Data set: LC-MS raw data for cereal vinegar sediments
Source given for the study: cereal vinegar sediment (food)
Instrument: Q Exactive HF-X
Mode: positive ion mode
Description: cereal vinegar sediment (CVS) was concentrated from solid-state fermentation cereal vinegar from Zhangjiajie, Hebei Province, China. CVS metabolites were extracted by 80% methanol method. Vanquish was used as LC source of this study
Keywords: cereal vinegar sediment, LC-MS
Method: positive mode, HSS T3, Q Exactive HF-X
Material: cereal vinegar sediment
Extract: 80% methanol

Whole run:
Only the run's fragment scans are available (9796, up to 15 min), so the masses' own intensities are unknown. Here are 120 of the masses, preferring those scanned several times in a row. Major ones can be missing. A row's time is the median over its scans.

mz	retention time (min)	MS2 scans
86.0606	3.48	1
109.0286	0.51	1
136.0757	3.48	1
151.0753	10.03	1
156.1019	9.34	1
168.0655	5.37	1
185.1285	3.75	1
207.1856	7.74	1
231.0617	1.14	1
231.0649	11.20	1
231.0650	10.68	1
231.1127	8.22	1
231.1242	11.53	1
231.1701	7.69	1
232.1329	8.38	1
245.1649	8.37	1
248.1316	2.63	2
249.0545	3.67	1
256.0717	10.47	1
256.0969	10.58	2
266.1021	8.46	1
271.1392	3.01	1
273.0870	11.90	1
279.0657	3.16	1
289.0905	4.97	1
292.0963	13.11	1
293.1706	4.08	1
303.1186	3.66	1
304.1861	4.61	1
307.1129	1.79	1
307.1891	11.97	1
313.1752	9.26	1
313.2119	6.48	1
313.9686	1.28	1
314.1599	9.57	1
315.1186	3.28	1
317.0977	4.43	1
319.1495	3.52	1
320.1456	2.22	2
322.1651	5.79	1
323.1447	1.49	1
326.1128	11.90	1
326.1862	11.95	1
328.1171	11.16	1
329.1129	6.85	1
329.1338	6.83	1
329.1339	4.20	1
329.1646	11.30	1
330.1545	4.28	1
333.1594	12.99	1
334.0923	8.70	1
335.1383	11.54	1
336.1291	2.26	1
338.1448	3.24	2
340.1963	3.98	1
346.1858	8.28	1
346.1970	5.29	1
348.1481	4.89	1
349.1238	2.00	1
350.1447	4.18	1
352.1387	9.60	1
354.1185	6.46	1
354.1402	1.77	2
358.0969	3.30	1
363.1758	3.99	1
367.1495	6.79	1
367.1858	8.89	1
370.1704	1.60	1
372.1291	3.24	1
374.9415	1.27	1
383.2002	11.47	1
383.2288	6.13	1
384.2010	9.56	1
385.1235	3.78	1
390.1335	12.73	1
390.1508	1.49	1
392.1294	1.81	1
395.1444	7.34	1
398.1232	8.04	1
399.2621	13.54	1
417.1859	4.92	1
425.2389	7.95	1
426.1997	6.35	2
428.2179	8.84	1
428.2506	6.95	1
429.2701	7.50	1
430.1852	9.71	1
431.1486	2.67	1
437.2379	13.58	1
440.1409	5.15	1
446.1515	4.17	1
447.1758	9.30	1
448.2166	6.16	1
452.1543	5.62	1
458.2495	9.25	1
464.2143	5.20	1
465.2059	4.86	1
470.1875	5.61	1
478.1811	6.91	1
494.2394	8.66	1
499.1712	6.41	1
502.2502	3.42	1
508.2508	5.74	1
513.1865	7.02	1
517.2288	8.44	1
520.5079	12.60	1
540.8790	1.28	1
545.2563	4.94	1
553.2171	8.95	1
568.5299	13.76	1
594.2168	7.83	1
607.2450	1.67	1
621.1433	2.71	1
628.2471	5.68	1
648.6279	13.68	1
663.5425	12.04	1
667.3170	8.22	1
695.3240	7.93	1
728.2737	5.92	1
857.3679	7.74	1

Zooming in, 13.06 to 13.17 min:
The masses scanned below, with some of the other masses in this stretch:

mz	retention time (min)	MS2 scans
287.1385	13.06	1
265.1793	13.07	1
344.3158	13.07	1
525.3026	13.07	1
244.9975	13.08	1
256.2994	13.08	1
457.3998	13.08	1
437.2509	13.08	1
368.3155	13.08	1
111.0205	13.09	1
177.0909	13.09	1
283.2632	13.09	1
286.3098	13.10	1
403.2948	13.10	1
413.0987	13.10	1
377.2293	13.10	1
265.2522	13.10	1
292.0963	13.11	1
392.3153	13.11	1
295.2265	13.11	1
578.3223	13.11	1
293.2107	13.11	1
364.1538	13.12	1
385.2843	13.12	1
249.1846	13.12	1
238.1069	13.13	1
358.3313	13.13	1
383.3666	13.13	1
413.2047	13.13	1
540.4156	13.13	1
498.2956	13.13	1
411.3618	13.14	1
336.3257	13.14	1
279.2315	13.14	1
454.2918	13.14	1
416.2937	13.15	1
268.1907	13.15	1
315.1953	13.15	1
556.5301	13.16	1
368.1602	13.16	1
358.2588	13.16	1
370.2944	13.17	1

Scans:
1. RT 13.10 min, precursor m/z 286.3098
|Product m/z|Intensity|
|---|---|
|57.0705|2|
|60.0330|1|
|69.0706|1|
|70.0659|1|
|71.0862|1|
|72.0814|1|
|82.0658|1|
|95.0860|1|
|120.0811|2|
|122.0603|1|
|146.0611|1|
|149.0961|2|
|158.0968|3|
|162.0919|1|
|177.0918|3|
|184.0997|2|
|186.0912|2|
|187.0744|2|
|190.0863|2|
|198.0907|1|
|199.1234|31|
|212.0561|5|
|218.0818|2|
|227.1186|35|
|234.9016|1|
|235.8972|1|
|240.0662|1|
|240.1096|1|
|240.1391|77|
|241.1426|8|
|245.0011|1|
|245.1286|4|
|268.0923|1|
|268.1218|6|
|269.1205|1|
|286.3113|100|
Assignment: Ion formula probably C18H40NO+. A better scan would help confirm this. Some main peaks are unassigned, so the spectrum may be mixed.

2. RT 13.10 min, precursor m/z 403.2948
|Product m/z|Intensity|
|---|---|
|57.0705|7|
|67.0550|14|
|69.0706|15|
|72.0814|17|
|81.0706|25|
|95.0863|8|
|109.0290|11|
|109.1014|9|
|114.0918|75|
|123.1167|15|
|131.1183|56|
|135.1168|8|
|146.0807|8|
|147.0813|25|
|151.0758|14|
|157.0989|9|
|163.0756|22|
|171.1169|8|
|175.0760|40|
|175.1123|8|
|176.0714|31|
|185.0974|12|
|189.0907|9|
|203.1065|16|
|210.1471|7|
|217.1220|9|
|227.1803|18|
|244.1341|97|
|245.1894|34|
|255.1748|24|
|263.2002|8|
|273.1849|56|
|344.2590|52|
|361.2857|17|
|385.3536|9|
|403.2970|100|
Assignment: Tentative formulas, best first: C24H39N2O3+, score 0.52. Top candidate: [M+H]+ of C24H38N2O3. Under C24H39N2O3+: peaks explained: 361.2857 C22H37N2O2+, 344.2590 C22H34NO2+, 255.1748 C18H23O+, 244.1341 C15H18NO2+, 227.1803 C17H23+, 185.0974 C13H13O+, 176.0714 C10H10NO2+, 175.1123 C12H15O+, 175.0760 C11H11O2+, 171.1169 C13H15+, 163.0756 C10H11O2+, 151.0758 C9H11O2+, 147.0813 C10H11O+, 135.1168 C10H15+, 131.1183 C6H15N2O+, 123.1167 C9H15+, 114.0918 C6H12NO+, 109.1014 C8H13+, 109.0290 C6H5O2+, 95.0863 C7H11+, 81.0706 C6H9+, 72.0814 C4H10N+, 69.0706 C5H9+, 67.0550 C5H7+, 57.0705 C4H9+. Precursor loses C2H2O to 361.2857.

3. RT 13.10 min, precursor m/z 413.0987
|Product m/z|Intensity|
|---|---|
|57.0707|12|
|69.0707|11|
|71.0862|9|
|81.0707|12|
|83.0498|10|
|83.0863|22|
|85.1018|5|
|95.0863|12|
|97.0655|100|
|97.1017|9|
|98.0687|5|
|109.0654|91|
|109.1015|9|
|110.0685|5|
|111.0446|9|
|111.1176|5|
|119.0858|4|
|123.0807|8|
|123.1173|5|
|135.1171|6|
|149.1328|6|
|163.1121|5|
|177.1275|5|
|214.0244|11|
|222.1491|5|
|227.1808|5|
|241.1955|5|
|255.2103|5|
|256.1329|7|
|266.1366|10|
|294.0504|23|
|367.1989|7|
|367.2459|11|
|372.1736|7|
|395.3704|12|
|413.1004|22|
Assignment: Ion formula probably C20H22KO7+.
Assigned peaks: 413.1004 precursor; 294.0504 C12H15KO6+•; 177.1275 C12H17O+; 163.1121 C11H15O+; 149.1328 C11H17+; 135.1171 C10H15+; 123.1173 C9H15+; 123.0807 C8H11O+; 119.0858 C9H11+; 111.1176 C8H15+; 111.0446 C6H7O2+; 109.1015 C8H13+; 109.0654 C7H9O+; 97.1017 C7H13+; 97.0655 C6H9O+; 95.0863 C7H11+; 85.1018 C6H13+; 83.0863 C6H11+; 83.0498 C5H7O+; 81.0707 C6H9+; 71.0862 C5H11+; 69.0707 C5H9+; 57.0707 C4H9+

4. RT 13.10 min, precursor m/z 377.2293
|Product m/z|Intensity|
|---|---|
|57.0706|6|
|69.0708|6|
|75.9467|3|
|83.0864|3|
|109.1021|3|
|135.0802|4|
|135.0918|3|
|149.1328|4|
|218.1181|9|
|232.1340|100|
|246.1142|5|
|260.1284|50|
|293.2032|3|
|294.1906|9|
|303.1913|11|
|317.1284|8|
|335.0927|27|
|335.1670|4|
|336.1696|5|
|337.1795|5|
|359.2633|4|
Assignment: Ion formula probably C20H34NaO5+. This ion alone may not settle the call.

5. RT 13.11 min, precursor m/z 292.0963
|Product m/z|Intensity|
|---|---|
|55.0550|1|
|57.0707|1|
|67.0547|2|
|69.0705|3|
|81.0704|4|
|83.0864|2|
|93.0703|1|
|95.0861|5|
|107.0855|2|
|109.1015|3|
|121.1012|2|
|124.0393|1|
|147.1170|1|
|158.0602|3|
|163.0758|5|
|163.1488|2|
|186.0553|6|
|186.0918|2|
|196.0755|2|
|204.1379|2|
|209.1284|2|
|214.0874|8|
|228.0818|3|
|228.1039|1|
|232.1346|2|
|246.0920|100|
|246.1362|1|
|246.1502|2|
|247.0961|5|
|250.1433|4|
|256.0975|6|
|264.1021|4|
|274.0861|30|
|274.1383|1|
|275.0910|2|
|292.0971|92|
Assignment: Tentative formulas, best first: C18H14NO3+, score 0.69; C10H18N3O5S+, score 0.26. Top candidate: [M+H]+ of C18H13NO3. Under C18H14NO3+: peaks explained: 246.0920 C17H12NO+, 186.0553 C11H8NO2+. Precursor loses H2O to 274.0861, CH2O2 to 246.0920.

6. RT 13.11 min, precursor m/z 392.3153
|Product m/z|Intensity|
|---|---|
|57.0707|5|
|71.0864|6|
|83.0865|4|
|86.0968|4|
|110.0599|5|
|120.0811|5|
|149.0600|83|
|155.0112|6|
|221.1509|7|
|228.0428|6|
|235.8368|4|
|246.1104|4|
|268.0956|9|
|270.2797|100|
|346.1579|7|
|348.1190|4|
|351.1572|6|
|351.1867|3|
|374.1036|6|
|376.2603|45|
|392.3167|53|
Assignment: Low-mass fragments fit 120.0811 C8H10N+, 71.0864 C5H11+, 57.0707 C4H9+.

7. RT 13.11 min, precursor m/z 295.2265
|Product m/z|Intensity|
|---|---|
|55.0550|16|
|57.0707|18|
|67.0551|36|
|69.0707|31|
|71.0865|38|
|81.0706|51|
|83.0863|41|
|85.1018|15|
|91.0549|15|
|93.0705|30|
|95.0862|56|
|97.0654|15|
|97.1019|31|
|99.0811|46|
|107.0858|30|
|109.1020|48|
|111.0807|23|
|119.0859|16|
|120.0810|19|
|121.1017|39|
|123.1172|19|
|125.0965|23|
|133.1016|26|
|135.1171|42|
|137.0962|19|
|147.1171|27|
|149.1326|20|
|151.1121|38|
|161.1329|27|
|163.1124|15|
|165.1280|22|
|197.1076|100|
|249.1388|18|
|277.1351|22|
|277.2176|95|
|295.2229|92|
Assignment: Precursor loses H2O to 277.2176. Low-mass fragments fit 165.1280 C11H17O+, 163.1124 C11H15O+, 161.1329 C12H17+, 151.1121 C10H15O+, 149.1326 C11H17+, 147.1171 C11H15+, 135.1171 C10H15+, 133.1016 C10H13+, 125.0965 C8H13O+, 123.1172 C9H15+, 121.1017 C9H13+, 119.0859 C9H11+, 111.0807 C7H11O+, 109.1020 C8H13+, 107.0858 C8H11+, 99.0811 C6H11O+, 97.1019 C7H13+, 97.0654 C6H9O+, 95.0862 C7H11+, 93.0705 C7H9+, 91.0549 C7H7+, 85.1018 C6H13+, 83.0863 C6H11+, 81.0706 C6H9+, 71.0865 C5H11+, 69.0707 C5H9+, 67.0551 C5H7+, 57.0707 C4H9+, 55.0550 C4H7+.

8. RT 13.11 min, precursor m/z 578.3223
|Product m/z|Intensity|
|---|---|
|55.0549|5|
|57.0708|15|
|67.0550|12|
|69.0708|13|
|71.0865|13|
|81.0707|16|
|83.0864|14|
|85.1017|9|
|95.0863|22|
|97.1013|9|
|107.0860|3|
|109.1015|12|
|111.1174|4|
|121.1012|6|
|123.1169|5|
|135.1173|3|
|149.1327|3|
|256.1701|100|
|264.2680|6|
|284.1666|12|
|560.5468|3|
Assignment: Tentative formulas, best first: C31H49NO7P+, score 0.15; C33H44N3O6+, score 0.10. Low-mass fragments fit 121.1012 C9H13+, 109.1015 C8H13+, 97.1013 C7H13+, 95.0863 C7H11+, 85.1017 C6H13+, 83.0864 C6H11+, 81.0707 C6H9+, 69.0708 C5H9+, 67.0550 C5H7+, 57.0708 C4H9+, 55.0549 C4H7+.

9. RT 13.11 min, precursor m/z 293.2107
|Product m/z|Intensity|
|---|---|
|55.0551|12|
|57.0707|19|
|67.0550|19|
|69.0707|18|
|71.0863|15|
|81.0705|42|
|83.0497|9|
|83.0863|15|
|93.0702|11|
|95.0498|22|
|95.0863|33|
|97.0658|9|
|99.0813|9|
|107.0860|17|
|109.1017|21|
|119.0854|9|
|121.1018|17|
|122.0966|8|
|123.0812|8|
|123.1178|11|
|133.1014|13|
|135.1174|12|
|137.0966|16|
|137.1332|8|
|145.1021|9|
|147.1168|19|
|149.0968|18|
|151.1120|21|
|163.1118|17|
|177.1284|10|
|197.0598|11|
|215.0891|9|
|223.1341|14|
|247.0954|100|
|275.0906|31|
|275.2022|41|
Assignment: Precursor loses H2O to 275.2022. Low-mass fragments fit 149.0968 C10H13O+, 145.1021 C11H13+, 137.1332 C10H17+, 137.0966 C9H13O+, 135.1174 C10H15+, 133.1014 C10H13+, 123.1178 C9H15+, 123.0812 C8H11O+, 121.1018 C9H13+, 119.0854 C9H11+, 109.1017 C8H13+, 107.0860 C8H11+, 99.0813 C6H11O+, 97.0658 C6H9O+, 95.0863 C7H11+, 95.0498 C6H7O+, 93.0702 C7H9+, 83.0863 C6H11+, 83.0497 C5H7O+, 81.0705 C6H9+, 71.0863 C5H11+, 69.0707 C5H9+, 67.0550 C5H7+, 57.0707 C4H9+, 55.0551 C4H7+.

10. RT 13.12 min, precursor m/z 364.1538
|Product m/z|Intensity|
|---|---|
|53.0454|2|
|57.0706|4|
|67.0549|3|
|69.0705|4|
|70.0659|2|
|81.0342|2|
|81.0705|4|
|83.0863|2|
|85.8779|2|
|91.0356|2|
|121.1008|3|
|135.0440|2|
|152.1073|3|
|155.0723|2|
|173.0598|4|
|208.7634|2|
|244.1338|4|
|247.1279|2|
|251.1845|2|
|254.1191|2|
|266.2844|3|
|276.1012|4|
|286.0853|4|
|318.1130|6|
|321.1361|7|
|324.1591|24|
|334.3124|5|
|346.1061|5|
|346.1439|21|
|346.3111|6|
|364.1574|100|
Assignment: Tentative formulas, best first: C14H26N3O6S+, score 0.21. Precursor loses H2O to 346.1439, C2H6O to 318.1130. Low-mass fragments fit 83.0863 C6H11+, 81.0705 C6H9+, 81.0342 C5H5O+, 70.0659 C4H8N+, 69.0705 C5H9+, 67.0549 C5H7+, 57.0706 C4H9+.

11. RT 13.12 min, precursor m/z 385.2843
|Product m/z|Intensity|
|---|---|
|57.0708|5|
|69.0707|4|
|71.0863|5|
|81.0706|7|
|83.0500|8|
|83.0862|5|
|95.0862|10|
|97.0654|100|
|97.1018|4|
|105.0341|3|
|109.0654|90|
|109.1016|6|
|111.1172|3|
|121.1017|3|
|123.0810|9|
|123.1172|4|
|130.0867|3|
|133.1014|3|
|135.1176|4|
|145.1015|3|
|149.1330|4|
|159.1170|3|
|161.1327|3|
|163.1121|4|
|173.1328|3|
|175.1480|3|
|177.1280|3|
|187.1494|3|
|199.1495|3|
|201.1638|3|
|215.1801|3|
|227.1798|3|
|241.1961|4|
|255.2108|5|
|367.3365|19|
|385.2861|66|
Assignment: Low-mass fragments fit 123.0810 C8H11O+, 109.1016 C8H13+, 109.0654 C7H9O+, 97.0654 C6H9O+, 95.0862 C7H11+, 83.0862 C6H11+, 83.0500 C5H7O+, 81.0706 C6H9+, 71.0863 C5H11+.

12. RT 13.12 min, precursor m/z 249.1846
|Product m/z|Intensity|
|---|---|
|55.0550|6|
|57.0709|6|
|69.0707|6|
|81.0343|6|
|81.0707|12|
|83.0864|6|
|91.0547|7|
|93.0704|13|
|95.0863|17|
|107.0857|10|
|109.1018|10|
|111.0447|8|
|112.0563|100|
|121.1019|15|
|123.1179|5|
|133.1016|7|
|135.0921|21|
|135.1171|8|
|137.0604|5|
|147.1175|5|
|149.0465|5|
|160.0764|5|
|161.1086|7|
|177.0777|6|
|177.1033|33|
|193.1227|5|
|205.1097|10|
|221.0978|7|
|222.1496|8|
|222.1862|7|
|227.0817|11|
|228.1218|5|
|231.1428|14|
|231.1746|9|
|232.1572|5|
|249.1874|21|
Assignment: Ion formula probably C16H25O2+. A better scan would help confirm this.

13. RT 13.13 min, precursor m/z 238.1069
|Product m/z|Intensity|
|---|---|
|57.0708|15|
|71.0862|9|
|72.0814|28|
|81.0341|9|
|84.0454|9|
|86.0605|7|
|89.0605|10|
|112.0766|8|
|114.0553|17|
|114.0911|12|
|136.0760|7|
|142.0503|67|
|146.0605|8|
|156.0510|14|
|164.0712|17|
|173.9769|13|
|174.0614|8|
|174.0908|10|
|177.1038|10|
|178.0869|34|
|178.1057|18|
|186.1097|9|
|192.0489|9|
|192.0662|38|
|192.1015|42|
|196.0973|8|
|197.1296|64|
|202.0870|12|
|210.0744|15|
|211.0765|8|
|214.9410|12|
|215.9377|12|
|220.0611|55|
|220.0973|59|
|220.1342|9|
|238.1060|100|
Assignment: Ion formula probably C12H16NO4+.
Assigned peaks: 238.1060 precursor; 220.0973 C12H14NO3+ (H2O lost); 202.0870 C12H12NO2+ (2 H2O lost); 196.0973 C10H14NO3+ (C2H2O lost); 192.0662 C10H10NO3+ (C2H6O lost); 178.0869 C10H12NO2+ (C2H4O2 lost); 164.0712 C9H10NO2+ (C3H6O2 lost); 146.0605 C9H8NO+ (C3H8O3 lost); 142.0503 C6H8NO3+ (C6H8O lost); 136.0760 C8H10NO+; 114.0911 C6H12NO+; 114.0553 C5H8NO2+; 112.0766 C6H10NO+; 89.0605 C4H9O2+; 86.0605 C4H8NO+; 84.0454 C4H6NO+; 81.0341 C5H5O+; 72.0814 C4H10N+; 71.0862 C5H11+; 57.0708 C4H9+

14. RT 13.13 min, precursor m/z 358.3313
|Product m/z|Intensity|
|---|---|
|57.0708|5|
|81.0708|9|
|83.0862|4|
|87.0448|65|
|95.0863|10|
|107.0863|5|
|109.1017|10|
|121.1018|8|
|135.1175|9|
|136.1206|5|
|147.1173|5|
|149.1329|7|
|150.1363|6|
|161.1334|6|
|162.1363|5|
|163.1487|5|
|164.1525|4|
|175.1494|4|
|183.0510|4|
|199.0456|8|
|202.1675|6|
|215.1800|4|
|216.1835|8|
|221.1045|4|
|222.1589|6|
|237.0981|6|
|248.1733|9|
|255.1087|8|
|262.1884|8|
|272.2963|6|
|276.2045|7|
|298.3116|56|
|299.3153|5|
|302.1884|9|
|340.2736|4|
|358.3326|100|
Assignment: Ion formula probably C21H44NO3+.
Assigned peaks: 358.3326 precursor; 298.3116 C19H40NO+ (C2H4O2 lost); 272.2963 C17H38NO+ (C4H6O2 lost); 175.1494 C13H19+; 163.1487 C12H19+; 161.1334 C12H17+; 149.1329 C11H17+; 147.1173 C11H15+; 135.1175 C10H15+; 121.1018 C9H13+; 109.1017 C8H13+; 107.0863 C8H11+; 95.0863 C7H11+; 87.0448 C4H7O2+; 83.0862 C6H11+; 81.0708 C6H9+; 57.0708 C4H9+

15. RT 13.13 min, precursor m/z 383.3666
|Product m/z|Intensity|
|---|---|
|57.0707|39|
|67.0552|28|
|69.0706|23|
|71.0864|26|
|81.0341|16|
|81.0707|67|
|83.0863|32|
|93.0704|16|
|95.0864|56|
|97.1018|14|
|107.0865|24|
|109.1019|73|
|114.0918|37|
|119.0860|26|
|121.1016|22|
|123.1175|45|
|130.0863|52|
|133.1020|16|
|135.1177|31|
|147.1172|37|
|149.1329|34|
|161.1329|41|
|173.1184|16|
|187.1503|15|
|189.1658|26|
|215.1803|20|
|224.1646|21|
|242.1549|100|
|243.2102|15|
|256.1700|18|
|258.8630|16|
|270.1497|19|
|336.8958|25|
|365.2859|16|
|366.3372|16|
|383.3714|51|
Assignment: The ion is C28H47+. Likely class: Steroids and steroid derivatives. A better scan would help confirm this.
Assigned peaks: 383.3714 precursor; 215.1803 C16H23+; 161.1329 C12H17+; 149.1329 C11H17+; 147.1172 C11H15+; 135.1177 C10H15+; 133.1020 C10H13+; 123.1175 C9H15+; 121.1016 C9H13+; 119.0860 C9H11+; 109.1019 C8H13+; 107.0865 C8H11+; 97.1018 C7H13+; 95.0864 C7H11+; 93.0704 C7H9+; 83.0863 C6H11+; 81.0707 C6H9+; 71.0864 C5H11+; 69.0706 C5H9+; 67.0552 C5H7+; 57.0707 C4H9+
Possible structures (probability): Campesterol, CC(C)C(C)CCC(C)C1CCC2C3CC=C4CC(O)CCC4(C)C3CCC12C as [M+H-H2O]+: 21%; 6alpha-hydroxycampestanol, CC(C)C(C)CCC(C)C1CCC2C3CC(O)C4CC(O)CCC4(C)C3CCC12C as [M+H-2H2O]+: 3%; not listed: 76%

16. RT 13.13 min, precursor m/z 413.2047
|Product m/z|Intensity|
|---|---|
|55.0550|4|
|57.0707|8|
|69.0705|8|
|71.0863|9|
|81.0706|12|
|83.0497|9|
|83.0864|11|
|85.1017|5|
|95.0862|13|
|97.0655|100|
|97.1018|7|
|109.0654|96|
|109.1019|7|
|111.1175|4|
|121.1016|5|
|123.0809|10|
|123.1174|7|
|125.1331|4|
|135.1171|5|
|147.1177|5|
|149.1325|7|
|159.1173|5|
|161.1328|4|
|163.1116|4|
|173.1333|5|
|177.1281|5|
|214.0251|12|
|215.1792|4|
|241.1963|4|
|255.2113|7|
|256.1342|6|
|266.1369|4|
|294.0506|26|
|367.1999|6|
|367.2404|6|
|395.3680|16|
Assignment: Tentative formulas, best first: C21H30N2NaO5+, score 0.12. Low-mass fragments fit 159.1173 C12H15+, 149.1325 C11H17+, 135.1171 C10H15+, 123.1174 C9H15+, 123.0809 C8H11O+, 109.1019 C8H13+, 109.0654 C7H9O+, 97.1018 C7H13+, 97.0655 C6H9O+, 95.0862 C7H11+, 85.1017 C6H13+, 83.0864 C6H11+, 83.0497 C5H7O+, 81.0706 C6H9+, 71.0863 C5H11+, 69.0705 C5H9+, 57.0707 C4H9+.

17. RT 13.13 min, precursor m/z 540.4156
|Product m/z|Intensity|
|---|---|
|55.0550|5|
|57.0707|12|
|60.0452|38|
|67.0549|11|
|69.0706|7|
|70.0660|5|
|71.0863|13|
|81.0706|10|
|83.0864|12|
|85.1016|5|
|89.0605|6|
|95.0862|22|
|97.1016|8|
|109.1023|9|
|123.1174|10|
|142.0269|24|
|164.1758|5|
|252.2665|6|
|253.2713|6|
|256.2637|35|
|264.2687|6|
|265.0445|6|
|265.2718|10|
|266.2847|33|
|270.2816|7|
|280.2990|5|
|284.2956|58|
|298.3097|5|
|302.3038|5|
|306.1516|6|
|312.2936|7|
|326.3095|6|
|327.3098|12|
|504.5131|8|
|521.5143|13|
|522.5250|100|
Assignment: Ion formula probably C31H59NO4P+.
Assigned peaks: 284.2956 C18H38NO+; 266.2847 C18H36N+; 264.2687 C18H34N+; 256.2637 C16H34NO+; 142.0269 C2H9NO4P+; 123.1174 C9H15+; 109.1023 C8H13+; 97.1016 C7H13+; 95.0862 C7H11+; 85.1016 C6H13+; 83.0864 C6H11+; 81.0706 C6H9+; 71.0863 C5H11+; 70.0660 C4H8N+; 69.0706 C5H9+; 67.0549 C5H7+; 60.0452 C2H6NO+; 57.0707 C4H9+; 55.0550 C4H7+
Possible structures for C31H58NO4P [M+H]+ (probability): CCC(CCC(C)C1CCC2C3CCC4CC(OP(=O)(O)OCCN)CCC4(C)C3CCC12C)C(C)C: 14%; not listed: 86%

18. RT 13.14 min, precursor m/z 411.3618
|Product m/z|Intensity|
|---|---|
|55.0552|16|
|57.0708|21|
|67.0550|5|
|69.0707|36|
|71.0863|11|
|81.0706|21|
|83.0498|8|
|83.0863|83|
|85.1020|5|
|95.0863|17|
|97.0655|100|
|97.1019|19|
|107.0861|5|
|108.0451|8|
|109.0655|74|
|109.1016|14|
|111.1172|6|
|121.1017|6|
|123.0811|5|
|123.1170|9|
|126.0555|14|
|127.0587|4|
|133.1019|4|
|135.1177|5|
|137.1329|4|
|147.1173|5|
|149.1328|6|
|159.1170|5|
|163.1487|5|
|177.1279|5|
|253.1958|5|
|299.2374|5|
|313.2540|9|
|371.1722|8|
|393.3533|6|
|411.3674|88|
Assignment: Tentative formulas, best first: C29H47O+, score 0.93. Under C29H47O+: assigned product ions: 393.3533 C29H45+, 313.2540 C22H33O+, 299.2374 C21H31O+, 253.1958 C19H25+, 177.1279 C12H17O+, 163.1487 C12H19+, 159.1170 C12H15+, 149.1328 C11H17+, 147.1173 C11H15+, 137.1329 C10H17+, 135.1177 C10H15+, 133.1019 C10H13+, 123.1170 C9H15+, 123.0811 C8H11O+, 121.1017 C9H13+, 111.1172 C8H15+, 109.1016 C8H13+, 109.0655 C7H9O+, 107.0861 C8H11+, 97.1019 C7H13+, 97.0655 C6H9O+, 95.0863 C7H11+, 85.1020 C6H13+, 83.0863 C6H11+, 83.0498 C5H7O+, 81.0706 C6H9+, 71.0863 C5H11+, 69.0707 C5H9+, 67.0550 C5H7+, 57.0708 C4H9+, 55.0552 C4H7+.

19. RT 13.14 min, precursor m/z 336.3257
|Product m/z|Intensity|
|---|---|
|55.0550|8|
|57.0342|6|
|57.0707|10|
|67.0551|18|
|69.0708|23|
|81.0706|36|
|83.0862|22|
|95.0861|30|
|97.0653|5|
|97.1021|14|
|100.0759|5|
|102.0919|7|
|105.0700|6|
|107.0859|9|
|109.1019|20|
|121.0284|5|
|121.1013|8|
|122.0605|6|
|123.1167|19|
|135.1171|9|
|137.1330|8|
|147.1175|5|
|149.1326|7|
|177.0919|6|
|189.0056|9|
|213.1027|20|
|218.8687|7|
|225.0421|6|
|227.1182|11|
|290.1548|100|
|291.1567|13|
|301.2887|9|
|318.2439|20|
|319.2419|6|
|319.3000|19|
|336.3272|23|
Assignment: Ion formula probably C22H42NO+.
Assigned peaks: 336.3272 precursor; 319.3000 C22H39O+ (NH3 lost); 149.1326 C11H17+; 147.1175 C11H15+; 137.1330 C10H17+; 135.1171 C10H15+; 123.1167 C9H15+; 121.1013 C9H13+; 109.1019 C8H13+; 107.0859 C8H11+; 105.0700 C8H9+; 102.0919 C5H12NO+; 100.0759 C5H10NO+; 97.1021 C7H13+; 97.0653 C6H9O+; 95.0861 C7H11+; 83.0862 C6H11+; 81.0706 C6H9+; 69.0708 C5H9+; 67.0551 C5H7+; 57.0707 C4H9+; 57.0342 C3H5O+; 55.0550 C4H7+

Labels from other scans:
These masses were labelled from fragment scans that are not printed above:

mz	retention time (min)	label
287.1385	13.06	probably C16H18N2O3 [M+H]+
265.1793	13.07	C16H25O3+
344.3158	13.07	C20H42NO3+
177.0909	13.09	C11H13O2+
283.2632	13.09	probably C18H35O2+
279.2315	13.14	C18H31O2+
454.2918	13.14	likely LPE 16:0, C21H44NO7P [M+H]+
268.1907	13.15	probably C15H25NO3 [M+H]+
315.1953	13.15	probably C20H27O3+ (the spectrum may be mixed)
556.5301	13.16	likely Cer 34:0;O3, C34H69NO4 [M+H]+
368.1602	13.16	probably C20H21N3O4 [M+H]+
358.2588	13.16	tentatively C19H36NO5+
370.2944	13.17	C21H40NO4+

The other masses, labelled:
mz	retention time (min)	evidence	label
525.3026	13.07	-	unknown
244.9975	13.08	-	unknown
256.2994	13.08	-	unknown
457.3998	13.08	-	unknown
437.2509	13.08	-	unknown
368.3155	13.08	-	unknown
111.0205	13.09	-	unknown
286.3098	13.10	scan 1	tentatively C18H40NO+ (the spectrum may be mixed)
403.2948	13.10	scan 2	unknown
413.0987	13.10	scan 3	tentatively C20H22KO7+
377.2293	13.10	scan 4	tentatively C20H34NaO5+
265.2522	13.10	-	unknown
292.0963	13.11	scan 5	unknown
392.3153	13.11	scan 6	unknown
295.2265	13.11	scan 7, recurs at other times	unknown (perhaps background, or a peak's tail)
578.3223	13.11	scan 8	unknown
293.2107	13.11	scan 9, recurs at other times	unknown (perhaps background, or a peak's tail)
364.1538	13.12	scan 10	unknown
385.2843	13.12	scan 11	unknown
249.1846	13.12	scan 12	tentatively C16H25O2+
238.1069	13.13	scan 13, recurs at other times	tentatively C12H16NO4+ (perhaps background, or a peak's tail)
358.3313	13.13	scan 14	tentatively C21H44NO3+
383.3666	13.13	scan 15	probably C28H47+
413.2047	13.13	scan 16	unknown
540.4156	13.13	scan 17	tentatively C31H59NO4P+
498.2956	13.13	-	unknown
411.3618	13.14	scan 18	unknown
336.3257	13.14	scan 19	tentatively C22H42NO+
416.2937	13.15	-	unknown